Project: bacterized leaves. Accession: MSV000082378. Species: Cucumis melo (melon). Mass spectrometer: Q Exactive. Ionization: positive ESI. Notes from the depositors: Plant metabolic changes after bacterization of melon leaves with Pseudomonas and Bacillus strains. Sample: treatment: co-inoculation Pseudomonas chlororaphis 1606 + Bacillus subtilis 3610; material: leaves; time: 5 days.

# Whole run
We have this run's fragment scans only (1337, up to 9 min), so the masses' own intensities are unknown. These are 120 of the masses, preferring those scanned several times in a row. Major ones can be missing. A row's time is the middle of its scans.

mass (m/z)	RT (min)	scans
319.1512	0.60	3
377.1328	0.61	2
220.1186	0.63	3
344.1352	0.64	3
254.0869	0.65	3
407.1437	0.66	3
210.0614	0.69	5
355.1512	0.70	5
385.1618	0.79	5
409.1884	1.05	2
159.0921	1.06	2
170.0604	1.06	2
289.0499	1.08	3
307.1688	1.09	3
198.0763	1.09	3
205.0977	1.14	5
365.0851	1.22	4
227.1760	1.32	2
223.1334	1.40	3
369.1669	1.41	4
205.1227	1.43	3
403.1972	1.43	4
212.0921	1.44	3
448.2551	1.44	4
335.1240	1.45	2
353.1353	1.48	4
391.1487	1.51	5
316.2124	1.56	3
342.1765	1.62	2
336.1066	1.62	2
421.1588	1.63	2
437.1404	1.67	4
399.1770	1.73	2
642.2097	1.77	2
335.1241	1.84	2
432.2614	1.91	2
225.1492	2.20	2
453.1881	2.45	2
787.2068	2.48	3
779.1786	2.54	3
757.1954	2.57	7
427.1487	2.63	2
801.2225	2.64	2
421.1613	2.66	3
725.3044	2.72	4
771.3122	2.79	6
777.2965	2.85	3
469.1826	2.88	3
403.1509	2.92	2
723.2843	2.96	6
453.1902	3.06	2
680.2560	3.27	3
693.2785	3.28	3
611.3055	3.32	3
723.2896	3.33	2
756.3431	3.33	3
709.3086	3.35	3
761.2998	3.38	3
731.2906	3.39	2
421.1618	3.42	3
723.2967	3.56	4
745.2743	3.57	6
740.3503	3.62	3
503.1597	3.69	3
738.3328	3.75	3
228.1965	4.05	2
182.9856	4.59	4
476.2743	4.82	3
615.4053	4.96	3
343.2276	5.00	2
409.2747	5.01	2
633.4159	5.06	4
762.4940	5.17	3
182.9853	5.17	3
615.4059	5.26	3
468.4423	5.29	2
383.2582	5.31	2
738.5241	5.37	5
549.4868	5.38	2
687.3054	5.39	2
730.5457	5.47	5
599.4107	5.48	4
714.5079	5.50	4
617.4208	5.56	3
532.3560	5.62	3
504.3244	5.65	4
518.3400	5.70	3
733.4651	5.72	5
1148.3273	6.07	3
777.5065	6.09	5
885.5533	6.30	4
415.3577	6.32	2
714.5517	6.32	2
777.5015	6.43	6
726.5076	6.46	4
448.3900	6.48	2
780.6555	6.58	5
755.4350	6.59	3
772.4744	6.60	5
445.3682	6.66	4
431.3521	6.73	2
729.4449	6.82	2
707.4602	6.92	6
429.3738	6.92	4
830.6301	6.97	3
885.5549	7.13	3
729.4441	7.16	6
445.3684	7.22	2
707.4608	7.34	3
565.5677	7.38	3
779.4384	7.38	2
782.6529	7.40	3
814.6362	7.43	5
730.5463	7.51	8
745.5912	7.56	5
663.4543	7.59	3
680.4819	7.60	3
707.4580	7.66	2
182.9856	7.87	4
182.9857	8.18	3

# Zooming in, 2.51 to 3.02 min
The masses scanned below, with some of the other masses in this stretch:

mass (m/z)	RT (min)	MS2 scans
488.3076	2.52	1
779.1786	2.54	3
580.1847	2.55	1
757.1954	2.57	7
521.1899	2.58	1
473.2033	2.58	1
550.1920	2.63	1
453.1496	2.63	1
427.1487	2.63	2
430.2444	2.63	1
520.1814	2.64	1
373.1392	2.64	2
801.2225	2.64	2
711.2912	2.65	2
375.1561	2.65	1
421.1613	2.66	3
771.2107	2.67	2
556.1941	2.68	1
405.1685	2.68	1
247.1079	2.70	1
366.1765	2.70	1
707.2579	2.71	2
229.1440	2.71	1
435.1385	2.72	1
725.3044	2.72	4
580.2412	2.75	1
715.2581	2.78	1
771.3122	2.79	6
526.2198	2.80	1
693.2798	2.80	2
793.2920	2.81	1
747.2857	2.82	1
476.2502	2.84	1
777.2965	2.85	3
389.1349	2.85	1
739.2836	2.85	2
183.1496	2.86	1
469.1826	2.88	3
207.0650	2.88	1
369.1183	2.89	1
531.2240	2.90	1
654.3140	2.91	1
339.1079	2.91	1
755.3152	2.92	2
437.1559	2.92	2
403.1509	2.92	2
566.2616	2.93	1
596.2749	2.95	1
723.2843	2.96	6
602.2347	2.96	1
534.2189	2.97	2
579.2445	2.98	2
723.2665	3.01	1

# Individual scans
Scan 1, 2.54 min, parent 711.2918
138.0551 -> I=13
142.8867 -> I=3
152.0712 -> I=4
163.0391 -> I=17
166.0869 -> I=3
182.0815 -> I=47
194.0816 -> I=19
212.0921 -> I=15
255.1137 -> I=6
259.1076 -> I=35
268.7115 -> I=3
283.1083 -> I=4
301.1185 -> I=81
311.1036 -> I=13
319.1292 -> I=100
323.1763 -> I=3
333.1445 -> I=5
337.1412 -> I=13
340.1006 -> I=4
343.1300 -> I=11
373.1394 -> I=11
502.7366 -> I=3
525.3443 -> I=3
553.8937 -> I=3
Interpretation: Ranked ion formulas (unconfirmed): C40H43N2O10+, score 0.11. Small ions: 138.0551 C7H8NO2+.

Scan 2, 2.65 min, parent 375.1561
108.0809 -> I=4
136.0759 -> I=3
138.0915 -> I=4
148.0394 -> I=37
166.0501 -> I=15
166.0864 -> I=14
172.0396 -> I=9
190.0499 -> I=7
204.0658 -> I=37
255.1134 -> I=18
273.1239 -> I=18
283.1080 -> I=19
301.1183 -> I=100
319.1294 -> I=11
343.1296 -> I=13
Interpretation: Likely formula C19H22N2O6 ([M+H]+, ion C19H23N2O6+). (p = 0.86).
Fragment ions:
  108.0809: C7H10N+
  138.0915: C8H12NO+
  148.0394: C8H6NO2+
  166.0501: C8H8NO3+
  166.0864: C9H12NO2+
  172.0396: C10H6NO2+
  190.0499: C10H8NO3+
  204.0658: C11H10NO3+
  255.1134: C15H15N2O2+
  273.1239: C15H17N2O3+
  283.1080: C16H15N2O3+ loss of C3H8O3
  301.1183: C16H17N2O4+ loss of C3H6O2
  319.1294: C16H19N2O5+ loss of C3H4O
  343.1296: C18H19N2O5+ loss of CH4O

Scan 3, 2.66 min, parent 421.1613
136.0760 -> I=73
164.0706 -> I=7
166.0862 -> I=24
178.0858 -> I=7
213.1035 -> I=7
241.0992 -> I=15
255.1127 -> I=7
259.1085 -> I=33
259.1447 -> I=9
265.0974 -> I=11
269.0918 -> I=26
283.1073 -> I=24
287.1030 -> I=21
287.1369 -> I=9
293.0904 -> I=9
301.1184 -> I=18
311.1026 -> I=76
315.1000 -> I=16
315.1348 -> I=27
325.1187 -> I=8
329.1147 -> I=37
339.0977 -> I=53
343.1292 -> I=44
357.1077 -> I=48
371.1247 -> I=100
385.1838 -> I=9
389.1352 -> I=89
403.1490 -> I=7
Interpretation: Best ion formula, uncertain: C20H25N2O8+. A better scan would help confirm this. (p = 0.85).
Fragment ions:
  136.0760: C8H10NO+
  164.0706: C9H10NO2+
  166.0862: C9H12NO2+
  178.0858: C10H12NO2+
  213.1035: C13H13N2O+
  255.1127: C15H15N2O2+
  259.1085: C14H15N2O3+
  259.1447: C15H19N2O2+
  269.0918: C15H13N2O3+
  283.1073: C16H15N2O3+
  287.1030: C15H15N2O4+
  301.1184: C16H17N2O4+
  311.1026: C17H15N2O4+
  315.1348: C17H19N2O4+
  325.1187: C18H17N2O4+
  329.1147: C17H17N2O5+ loss of C3H8O3
  339.0977: C18H15N2O5+
  343.1292: C18H19N2O5+ loss of C2H6O3
  357.1077: C18H17N2O6+
  371.1247: C19H19N2O6+
  389.1352: C19H21N2O7+ loss of CH4O
  403.1490: C20H23N2O7+ loss of H2O

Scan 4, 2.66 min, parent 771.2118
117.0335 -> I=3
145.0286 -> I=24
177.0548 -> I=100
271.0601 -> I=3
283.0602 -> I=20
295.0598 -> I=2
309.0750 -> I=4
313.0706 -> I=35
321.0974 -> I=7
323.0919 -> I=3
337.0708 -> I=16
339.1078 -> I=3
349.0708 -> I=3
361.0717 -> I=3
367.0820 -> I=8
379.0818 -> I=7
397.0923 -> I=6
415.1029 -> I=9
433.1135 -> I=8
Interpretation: Ion formula C37H39O18+; adduct and structure open. (p = 1.00). Class: Flavonoids.
Fragment ions:
  145.0286: C9H5O2+
  177.0548: C10H9O3+
  283.0602: C16H11O5+
  313.0706: C17H13O6+
  321.0974: C16H17O7+
  337.0708: C19H13O6+
  367.0820: C20H15O7+
  379.0818: C21H15O7+
  397.0923: C21H17O8+
  415.1029: C21H19O9+
  433.1135: C21H21O10+

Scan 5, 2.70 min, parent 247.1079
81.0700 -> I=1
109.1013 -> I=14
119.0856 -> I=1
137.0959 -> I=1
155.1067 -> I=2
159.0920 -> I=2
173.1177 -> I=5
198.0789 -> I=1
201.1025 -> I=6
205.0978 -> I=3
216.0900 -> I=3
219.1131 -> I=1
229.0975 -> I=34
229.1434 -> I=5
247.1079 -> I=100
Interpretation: Likely formula C13H14N2O3 ([M+H]+, ion C13H15N2O3+). (p = 0.90).
Fragment ions:
  159.0920: C10H11N2+ loss of C3H4O3
  201.1025: C12H13N2O+ loss of CH2O2
  205.0978: C11H13N2O2+ loss of C2H2O
  229.0975: C13H13N2O2+ loss of H2O
  247.1079: C13H15N2O3+ (precursor)

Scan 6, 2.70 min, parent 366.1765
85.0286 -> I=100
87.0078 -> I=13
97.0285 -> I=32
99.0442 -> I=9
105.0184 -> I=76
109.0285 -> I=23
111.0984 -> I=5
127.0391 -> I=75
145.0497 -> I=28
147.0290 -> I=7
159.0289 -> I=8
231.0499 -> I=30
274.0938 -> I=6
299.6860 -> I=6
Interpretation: Tentatively CCC=CCCOC1OC(COC(=O)CC(=O)O)C(O)C(O)C1O or a related isomer (C15H24O9, [M+NH4]+). (p = 0.51).
Ranked candidates for C15H24O9 [M+NH4]+:
  CCC=CCCOC1OC(COC(=O)CC(=O)O)C(O)C(O)C1O (0.43)
  something else (0.57)
Fragment ions:
  85.0286: C4H5O2+
  87.0078: C3H3O3+
  97.0285: C5H5O2+
  99.0442: C5H7O2+
  105.0184: C3H5O4+
  109.0285: C6H5O2+
  127.0391: C6H7O3+
  145.0497: C6H9O4+
  147.0290: C5H7O5+
  159.0289: C6H7O5+

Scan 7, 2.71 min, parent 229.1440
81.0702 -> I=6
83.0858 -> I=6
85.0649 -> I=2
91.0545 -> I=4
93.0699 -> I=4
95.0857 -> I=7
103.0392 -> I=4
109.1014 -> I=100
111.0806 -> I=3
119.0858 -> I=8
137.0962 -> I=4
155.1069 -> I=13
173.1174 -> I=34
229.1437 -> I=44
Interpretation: Likely formula C12H20O4 ([M+H]+, ion C12H21O4+). (p = 0.92).
Fragment ions:
  81.0702: C6H9+
  83.0858: C6H11+
  91.0545: C7H7+
  95.0857: C7H11+
  103.0392: C4H7O3+
  109.1014: C8H13+
  119.0858: C9H11+
  137.0962: C9H13O+ loss of C3H8O3
  155.1069: C9H15O2+ loss of C3H6O2
  173.1174: C9H17O3+ loss of C3H4O
  229.1437: C12H21O4+ (precursor)

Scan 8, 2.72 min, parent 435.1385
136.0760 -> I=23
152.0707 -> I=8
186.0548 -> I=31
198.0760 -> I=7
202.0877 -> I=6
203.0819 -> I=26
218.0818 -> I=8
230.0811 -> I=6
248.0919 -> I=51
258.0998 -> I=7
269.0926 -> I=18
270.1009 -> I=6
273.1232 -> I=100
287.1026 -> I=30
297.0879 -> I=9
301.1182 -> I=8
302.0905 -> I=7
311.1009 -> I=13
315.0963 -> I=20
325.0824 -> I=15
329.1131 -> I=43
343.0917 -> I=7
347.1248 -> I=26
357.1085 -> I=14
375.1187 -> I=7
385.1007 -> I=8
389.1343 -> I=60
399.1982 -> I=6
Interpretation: Small ions: 152.0707 C8H10NO2+, 136.0760 C8H10NO+.

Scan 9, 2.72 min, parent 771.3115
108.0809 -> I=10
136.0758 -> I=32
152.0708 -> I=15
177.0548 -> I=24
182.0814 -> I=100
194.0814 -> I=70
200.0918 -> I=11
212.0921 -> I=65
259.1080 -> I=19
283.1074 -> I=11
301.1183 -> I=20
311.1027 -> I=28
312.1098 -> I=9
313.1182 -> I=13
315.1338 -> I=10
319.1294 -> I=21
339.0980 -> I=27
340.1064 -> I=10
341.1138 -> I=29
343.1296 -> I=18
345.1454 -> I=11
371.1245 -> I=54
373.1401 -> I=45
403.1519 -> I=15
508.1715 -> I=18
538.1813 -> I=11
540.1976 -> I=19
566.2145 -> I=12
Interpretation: Small ions: 152.0708 C8H10NO2+, 136.0758 C8H10NO+, 108.0809 C7H10N+.

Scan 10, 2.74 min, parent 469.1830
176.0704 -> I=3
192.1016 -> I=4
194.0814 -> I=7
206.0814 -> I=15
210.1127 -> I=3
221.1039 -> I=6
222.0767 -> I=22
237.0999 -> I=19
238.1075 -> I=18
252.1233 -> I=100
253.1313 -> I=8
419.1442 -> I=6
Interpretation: Best ion formula, uncertain: C21H29N2O10+. A better scan would help confirm this. (p = 0.78).
Fragment ions:
  192.1016: C11H14NO2+
  194.0814: C10H12NO3+
  206.0814: C11H12NO3+
  222.0767: C11H12NO4+
  237.0999: C12H15NO4+•
  238.1075: C12H16NO4+
  252.1233: C13H18NO4+
  419.1442: C20H23N2O8+

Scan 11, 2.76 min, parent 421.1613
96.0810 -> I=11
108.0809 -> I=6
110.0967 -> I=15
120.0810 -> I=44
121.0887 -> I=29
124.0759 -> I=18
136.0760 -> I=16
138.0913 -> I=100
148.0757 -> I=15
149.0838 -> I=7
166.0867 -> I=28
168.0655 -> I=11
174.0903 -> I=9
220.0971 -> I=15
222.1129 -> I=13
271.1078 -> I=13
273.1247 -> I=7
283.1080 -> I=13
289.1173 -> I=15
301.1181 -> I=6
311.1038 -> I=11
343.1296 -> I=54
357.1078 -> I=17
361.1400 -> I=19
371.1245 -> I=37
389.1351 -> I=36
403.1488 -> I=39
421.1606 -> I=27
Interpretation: Likely formula C20H24N2O8 ([M+H]+, ion C20H25N2O8+). (p = 0.86).
Fragment ions:
  96.0810: C6H10N+
  108.0809: C7H10N+
  110.0967: C7H12N+
  120.0810: C8H10N+
  121.0887: C8H11N+•
  124.0759: C7H10NO+
  136.0760: C8H10NO+
  138.0913: C8H12NO+
  148.0757: C9H10NO+
  166.0867: C9H12NO2+
  168.0655: C8H10NO3+
  220.0971: C12H14NO3+
  222.1129: C12H16NO3+
  271.1078: C15H15N2O3+
  273.1247: C15H17N2O3+
  283.1080: C16H15N2O3+
  289.1173: C12H19NO7+•
  301.1181: C16H17N2O4+
  311.1038: C17H15N2O4+
  343.1296: C18H19N2O5+ loss of C2H6O3
  357.1078: C18H17N2O6+
  361.1400: C18H21N2O6+ loss of C2H4O2
  371.1245: C19H19N2O6+
  389.1351: C19H21N2O7+ loss of CH4O
  403.1488: C20H23N2O7+ loss of H2O
  421.1606: C20H25N2O8+ (precursor)

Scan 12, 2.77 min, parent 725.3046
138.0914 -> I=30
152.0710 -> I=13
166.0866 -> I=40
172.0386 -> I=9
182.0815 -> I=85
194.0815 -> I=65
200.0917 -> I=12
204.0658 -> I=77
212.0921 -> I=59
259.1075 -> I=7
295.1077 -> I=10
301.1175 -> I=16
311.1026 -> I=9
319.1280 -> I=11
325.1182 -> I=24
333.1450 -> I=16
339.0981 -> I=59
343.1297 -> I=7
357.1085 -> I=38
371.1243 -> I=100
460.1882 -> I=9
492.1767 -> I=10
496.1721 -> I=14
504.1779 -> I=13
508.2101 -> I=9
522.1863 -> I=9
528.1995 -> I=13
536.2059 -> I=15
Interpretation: Small ions: 152.0710 C8H10NO2+, 138.0914 C8H12NO+.

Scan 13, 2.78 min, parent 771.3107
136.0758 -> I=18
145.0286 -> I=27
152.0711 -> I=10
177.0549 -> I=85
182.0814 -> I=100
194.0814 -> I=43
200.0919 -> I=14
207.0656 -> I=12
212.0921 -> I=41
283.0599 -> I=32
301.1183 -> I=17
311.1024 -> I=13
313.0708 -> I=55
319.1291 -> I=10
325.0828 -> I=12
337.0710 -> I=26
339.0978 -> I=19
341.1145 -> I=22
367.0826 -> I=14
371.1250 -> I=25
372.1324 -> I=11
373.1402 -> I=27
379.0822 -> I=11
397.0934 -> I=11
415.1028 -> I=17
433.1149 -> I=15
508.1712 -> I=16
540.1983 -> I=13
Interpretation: Small ions: 152.0711 C8H10NO2+, 136.0758 C8H10NO+.

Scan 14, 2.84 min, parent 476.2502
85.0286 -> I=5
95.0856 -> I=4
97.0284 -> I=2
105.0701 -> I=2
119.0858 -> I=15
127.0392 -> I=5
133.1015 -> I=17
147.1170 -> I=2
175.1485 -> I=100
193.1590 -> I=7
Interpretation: Likely formula C22H34O10 ([M+NH4]+, ion C22H38NO10+). (p = 0.96).
Ranked candidates for C22H34O10 [M+NH4]+:
  CC1=CC(=O)CC(C)(C)C1CCC(C)OC1OC(COC(=O)CC(=O)O)C(O)C(O)C1O (0.26)
  something else (0.74)
Fragment ions:
  85.0286: C4H5O2+
  95.0856: C7H11+
  119.0858: C9H11+
  127.0392: C6H7O3+
  133.1015: C10H13+
  175.1485: C13H19+
  193.1590: C13H21O+

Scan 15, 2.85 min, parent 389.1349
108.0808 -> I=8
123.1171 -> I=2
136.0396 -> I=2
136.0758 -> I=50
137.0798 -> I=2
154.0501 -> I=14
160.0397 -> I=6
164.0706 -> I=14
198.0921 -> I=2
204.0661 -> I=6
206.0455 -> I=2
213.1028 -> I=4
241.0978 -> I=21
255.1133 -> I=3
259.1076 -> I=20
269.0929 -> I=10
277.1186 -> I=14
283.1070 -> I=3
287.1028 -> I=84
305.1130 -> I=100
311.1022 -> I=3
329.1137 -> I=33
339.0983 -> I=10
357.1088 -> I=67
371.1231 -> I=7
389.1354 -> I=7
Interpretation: Likely formula C19H20N2O7 ([M+H]+, ion C19H21N2O7+). (p = 0.96).
Fragment ions:
  108.0808: C7H10N+
  136.0758: C8H10NO+
  154.0501: C7H8NO3+
  160.0397: C9H6NO2+
  164.0706: C9H10NO2+
  204.0661: C11H10NO3+
  241.0978: C14H13N2O2+
  259.1076: C14H15N2O3+
  269.0929: C15H13N2O3+
  277.1186: C14H17N2O4+
  287.1028: C15H15N2O4+
  305.1130: C15H17N2O5+ loss of C4H4O2
  329.1137: C17H17N2O5+ loss of C2H4O2
  339.0983: C18H15N2O5+
  357.1088: C18H17N2O6+ loss of CH4O
  371.1231: C19H19N2O6+ loss of H2O
  389.1354: C19H21N2O7+ (precursor)

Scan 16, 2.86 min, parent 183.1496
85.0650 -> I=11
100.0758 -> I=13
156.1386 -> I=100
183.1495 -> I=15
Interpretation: Likely formula C10H18N2O ([M+H]+, ion C10H19N2O+). (p = 0.99).
Fragment ions:
  85.0650: C5H9O+ loss of C5H10N2
  100.0758: C5H10NO+ loss of C5H9N
  156.1386: C9H18NO+ loss of HCN
  183.1495: C10H19N2O+ (precursor)

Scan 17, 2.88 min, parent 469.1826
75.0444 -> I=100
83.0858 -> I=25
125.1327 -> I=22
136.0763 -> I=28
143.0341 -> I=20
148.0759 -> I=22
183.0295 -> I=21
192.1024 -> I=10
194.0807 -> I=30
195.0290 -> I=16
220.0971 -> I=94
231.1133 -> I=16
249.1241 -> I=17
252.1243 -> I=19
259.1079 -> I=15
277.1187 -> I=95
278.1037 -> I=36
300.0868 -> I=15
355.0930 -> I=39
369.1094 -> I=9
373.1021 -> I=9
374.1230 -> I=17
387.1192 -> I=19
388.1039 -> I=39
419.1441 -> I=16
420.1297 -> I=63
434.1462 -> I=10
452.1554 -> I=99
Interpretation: Ion formula C21H29N2O10+; adduct and structure open. (p = 0.95).
Fragment ions:
  75.0444: C3H7O2+
  83.0858: C6H11+
  125.1327: C9H17+
  136.0763: C8H10NO+
  143.0341: C6H7O4+
  148.0759: C9H10NO+
  183.0295: C8H7O5+
  192.1024: C11H14NO2+
  194.0807: C10H12NO3+
  195.0290: C9H7O5+
  220.0971: C12H14NO3+
  231.1133: C13H15N2O2+
  249.1241: C13H17N2O3+
  252.1243: C13H18NO4+
  259.1079: C14H15N2O3+
  277.1187: C14H17N2O4+
  278.1037: C14H16NO5+
  355.0930: C18H15N2O6+
  369.1094: C19H17N2O6+
  373.1021: C18H17N2O7+
  374.1230: C19H20NO7+
  387.1192: C19H19N2O7+
  388.1039: C19H18NO8+
  419.1441: C20H23N2O8+
  420.1297: C20H22NO9+
  434.1462: C21H24NO9+ loss of H2O + NH3
  452.1554: C21H26NO10+ loss of NH3

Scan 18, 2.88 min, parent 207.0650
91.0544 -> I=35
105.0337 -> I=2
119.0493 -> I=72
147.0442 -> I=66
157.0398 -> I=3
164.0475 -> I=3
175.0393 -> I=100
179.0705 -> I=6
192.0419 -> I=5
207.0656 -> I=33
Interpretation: Ion formula C11H11O4+; adduct and structure open. (p = 1.00). Class: Cinnamic acids and derivatives.
Fragment ions:
  91.0544: C7H7+
  119.0493: C8H7O+ loss of C3H4O3
  147.0442: C9H7O2+ loss of C2H4O2
  175.0393: C10H7O3+ loss of CH4O
  179.0705: C10H11O3+ loss of CO
  207.0656: C11H11O4+ (precursor)

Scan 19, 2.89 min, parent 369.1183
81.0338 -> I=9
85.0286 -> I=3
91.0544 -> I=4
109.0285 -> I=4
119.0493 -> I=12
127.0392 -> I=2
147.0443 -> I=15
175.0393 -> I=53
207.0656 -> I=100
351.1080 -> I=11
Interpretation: Ion formula C17H21O9+; adduct and structure open. (p = 1.00). Class: Cinnamic acids and derivatives.
Fragment ions:
  81.0338: C5H5O+
  109.0285: C6H5O2+
  119.0493: C8H7O+
  147.0443: C9H7O2+
  175.0393: C10H7O3+
  207.0656: C11H11O4+
  351.1080: C17H19O8+ loss of H2O

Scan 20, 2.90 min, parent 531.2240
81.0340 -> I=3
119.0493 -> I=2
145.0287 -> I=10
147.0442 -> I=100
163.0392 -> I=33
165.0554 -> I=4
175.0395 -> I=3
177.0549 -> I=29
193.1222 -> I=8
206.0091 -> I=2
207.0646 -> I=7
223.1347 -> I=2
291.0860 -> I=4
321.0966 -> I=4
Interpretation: Best ion formula, uncertain: C28H35O10+. (p = 0.66).
Fragment ions:
  145.0287: C9H5O2+
  147.0442: C9H7O2+
  163.0392: C9H7O3+
  177.0549: C10H9O3+
  193.1222: C12H17O2+
  207.0646: C11H11O4+

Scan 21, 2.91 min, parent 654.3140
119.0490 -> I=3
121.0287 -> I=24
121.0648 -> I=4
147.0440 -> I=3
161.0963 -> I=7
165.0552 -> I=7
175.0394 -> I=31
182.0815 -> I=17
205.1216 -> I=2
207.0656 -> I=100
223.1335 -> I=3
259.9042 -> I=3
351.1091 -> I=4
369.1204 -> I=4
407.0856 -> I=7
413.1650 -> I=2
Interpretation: Ranked ion formulas (unconfirmed): C32H48NO13+, score 0.57. The first would be C32H44O13 as [M+NH4]+. If C32H48NO13+: fragment formulas: 351.1091 C17H19O8+, 207.0656 C11H11O4+, 182.0815 C9H12NO3+, 175.0394 C10H7O3+, 165.0552 C9H9O3+, 161.0963 C11H13O+, 121.0287 C7H5O2+.

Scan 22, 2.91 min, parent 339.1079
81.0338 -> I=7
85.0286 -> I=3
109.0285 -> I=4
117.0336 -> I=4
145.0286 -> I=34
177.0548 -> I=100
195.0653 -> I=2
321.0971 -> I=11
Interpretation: Ion formula C16H19O8+; adduct and structure open. (p = 1.00). Class: Cinnamic acids and derivatives.
Fragment ions:
  81.0338: C5H5O+
  109.0285: C6H5O2+
  117.0336: C8H5O+
  145.0286: C9H5O2+
  177.0548: C10H9O3+
  321.0971: C16H17O7+ loss of H2O

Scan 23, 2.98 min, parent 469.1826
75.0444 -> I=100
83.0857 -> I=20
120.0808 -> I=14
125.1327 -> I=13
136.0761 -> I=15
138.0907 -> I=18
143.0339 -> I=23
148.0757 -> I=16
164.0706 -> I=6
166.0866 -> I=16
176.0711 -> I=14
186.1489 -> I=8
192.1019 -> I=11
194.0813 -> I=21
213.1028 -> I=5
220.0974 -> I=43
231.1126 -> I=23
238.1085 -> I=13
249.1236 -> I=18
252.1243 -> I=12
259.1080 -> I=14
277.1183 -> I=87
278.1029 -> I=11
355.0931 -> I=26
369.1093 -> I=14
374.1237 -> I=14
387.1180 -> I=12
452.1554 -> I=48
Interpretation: Ion formula C21H29N2O10+; adduct and structure open. (p = 0.95).
Fragment ions:
  75.0444: C3H7O2+
  83.0857: C6H11+
  120.0808: C8H10N+
  125.1327: C9H17+
  136.0761: C8H10NO+
  138.0907: C8H12NO+
  143.0339: C6H7O4+
  148.0757: C9H10NO+
  164.0706: C9H10NO2+
  166.0866: C9H12NO2+
  176.0711: C10H10NO2+
  186.1489: C10H20NO2+
  192.1019: C11H14NO2+
  194.0813: C10H12NO3+
  213.1028: C13H13N2O+
  220.0974: C12H14NO3+
  231.1126: C13H15N2O2+
  238.1085: C12H16NO4+
  249.1236: C13H17N2O3+
  252.1243: C13H18NO4+
  259.1080: C14H15N2O3+
  277.1183: C14H17N2O4+
  278.1029: C14H16NO5+
  355.0931: C18H15N2O6+
  369.1093: C19H17N2O6+
  374.1237: C19H20NO7+
  387.1180: C19H19N2O7+
  452.1554: C21H26NO10+ loss of NH3

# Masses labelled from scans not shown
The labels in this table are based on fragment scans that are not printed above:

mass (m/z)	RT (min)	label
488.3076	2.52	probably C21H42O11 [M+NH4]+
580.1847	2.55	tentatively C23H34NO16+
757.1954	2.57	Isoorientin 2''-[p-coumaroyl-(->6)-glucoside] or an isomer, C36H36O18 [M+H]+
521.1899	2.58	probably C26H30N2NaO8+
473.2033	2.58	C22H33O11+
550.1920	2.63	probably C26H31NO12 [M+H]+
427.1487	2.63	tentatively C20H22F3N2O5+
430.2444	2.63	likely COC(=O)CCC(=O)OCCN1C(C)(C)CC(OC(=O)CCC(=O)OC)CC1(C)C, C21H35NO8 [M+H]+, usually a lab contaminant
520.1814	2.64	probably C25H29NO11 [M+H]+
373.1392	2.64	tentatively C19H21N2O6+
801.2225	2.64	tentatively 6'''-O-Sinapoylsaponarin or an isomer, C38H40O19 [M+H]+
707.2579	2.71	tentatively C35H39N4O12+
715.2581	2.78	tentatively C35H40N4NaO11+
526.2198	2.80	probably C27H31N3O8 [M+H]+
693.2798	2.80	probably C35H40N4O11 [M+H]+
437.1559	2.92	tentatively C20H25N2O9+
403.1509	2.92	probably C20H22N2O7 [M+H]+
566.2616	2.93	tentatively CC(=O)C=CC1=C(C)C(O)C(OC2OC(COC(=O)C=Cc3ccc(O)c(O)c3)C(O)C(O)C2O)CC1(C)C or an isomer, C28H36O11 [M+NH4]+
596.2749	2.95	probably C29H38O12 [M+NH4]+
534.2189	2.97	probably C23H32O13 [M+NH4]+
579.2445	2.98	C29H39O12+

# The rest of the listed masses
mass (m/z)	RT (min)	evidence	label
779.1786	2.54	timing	probably [M+Na]+ of the molecule that gives 757.1954 (C36H36O18)
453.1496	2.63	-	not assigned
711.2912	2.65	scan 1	not assigned
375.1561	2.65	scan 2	probably C19H22N2O6 [M+H]+
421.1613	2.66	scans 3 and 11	probably C20H24N2O8 [M+H]+
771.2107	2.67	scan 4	C37H39O18+
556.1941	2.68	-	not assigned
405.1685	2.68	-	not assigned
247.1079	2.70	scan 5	probably C13H14N2O3 [M+H]+
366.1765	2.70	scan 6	tentatively CCC=CCCOC1OC(COC(=O)CC(=O)O)C(O)C(O)C1O or an isomer, C15H24O9 [M+NH4]+
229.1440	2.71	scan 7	probably C12H20O4 [M+H]+
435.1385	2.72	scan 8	not assigned
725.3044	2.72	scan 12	not assigned
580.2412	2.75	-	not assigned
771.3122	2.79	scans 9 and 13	not assigned
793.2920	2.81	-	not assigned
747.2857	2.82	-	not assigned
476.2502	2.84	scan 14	probably C22H34O10 [M+NH4]+
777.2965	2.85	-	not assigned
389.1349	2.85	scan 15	probably C19H20N2O7 [M+H]+
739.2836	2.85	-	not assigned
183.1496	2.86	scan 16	probably C10H18N2O [M+H]+
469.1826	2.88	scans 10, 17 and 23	tentatively C21H29N2O10+
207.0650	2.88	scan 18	C11H11O4+
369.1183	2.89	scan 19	C17H21O9+
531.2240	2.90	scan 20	tentatively C28H35O10+
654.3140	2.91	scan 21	not assigned
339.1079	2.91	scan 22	C16H19O8+
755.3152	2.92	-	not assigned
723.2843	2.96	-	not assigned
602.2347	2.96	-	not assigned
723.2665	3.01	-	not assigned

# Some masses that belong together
- At 2.57 min, 2 masses probably come from one molecule, Isoorientin 2''-[p-coumaroyl-(->6)-glucoside] or an isomer (C36H36O18): 757.1954 [M+H]+ and 779.1786 [M+Na]+.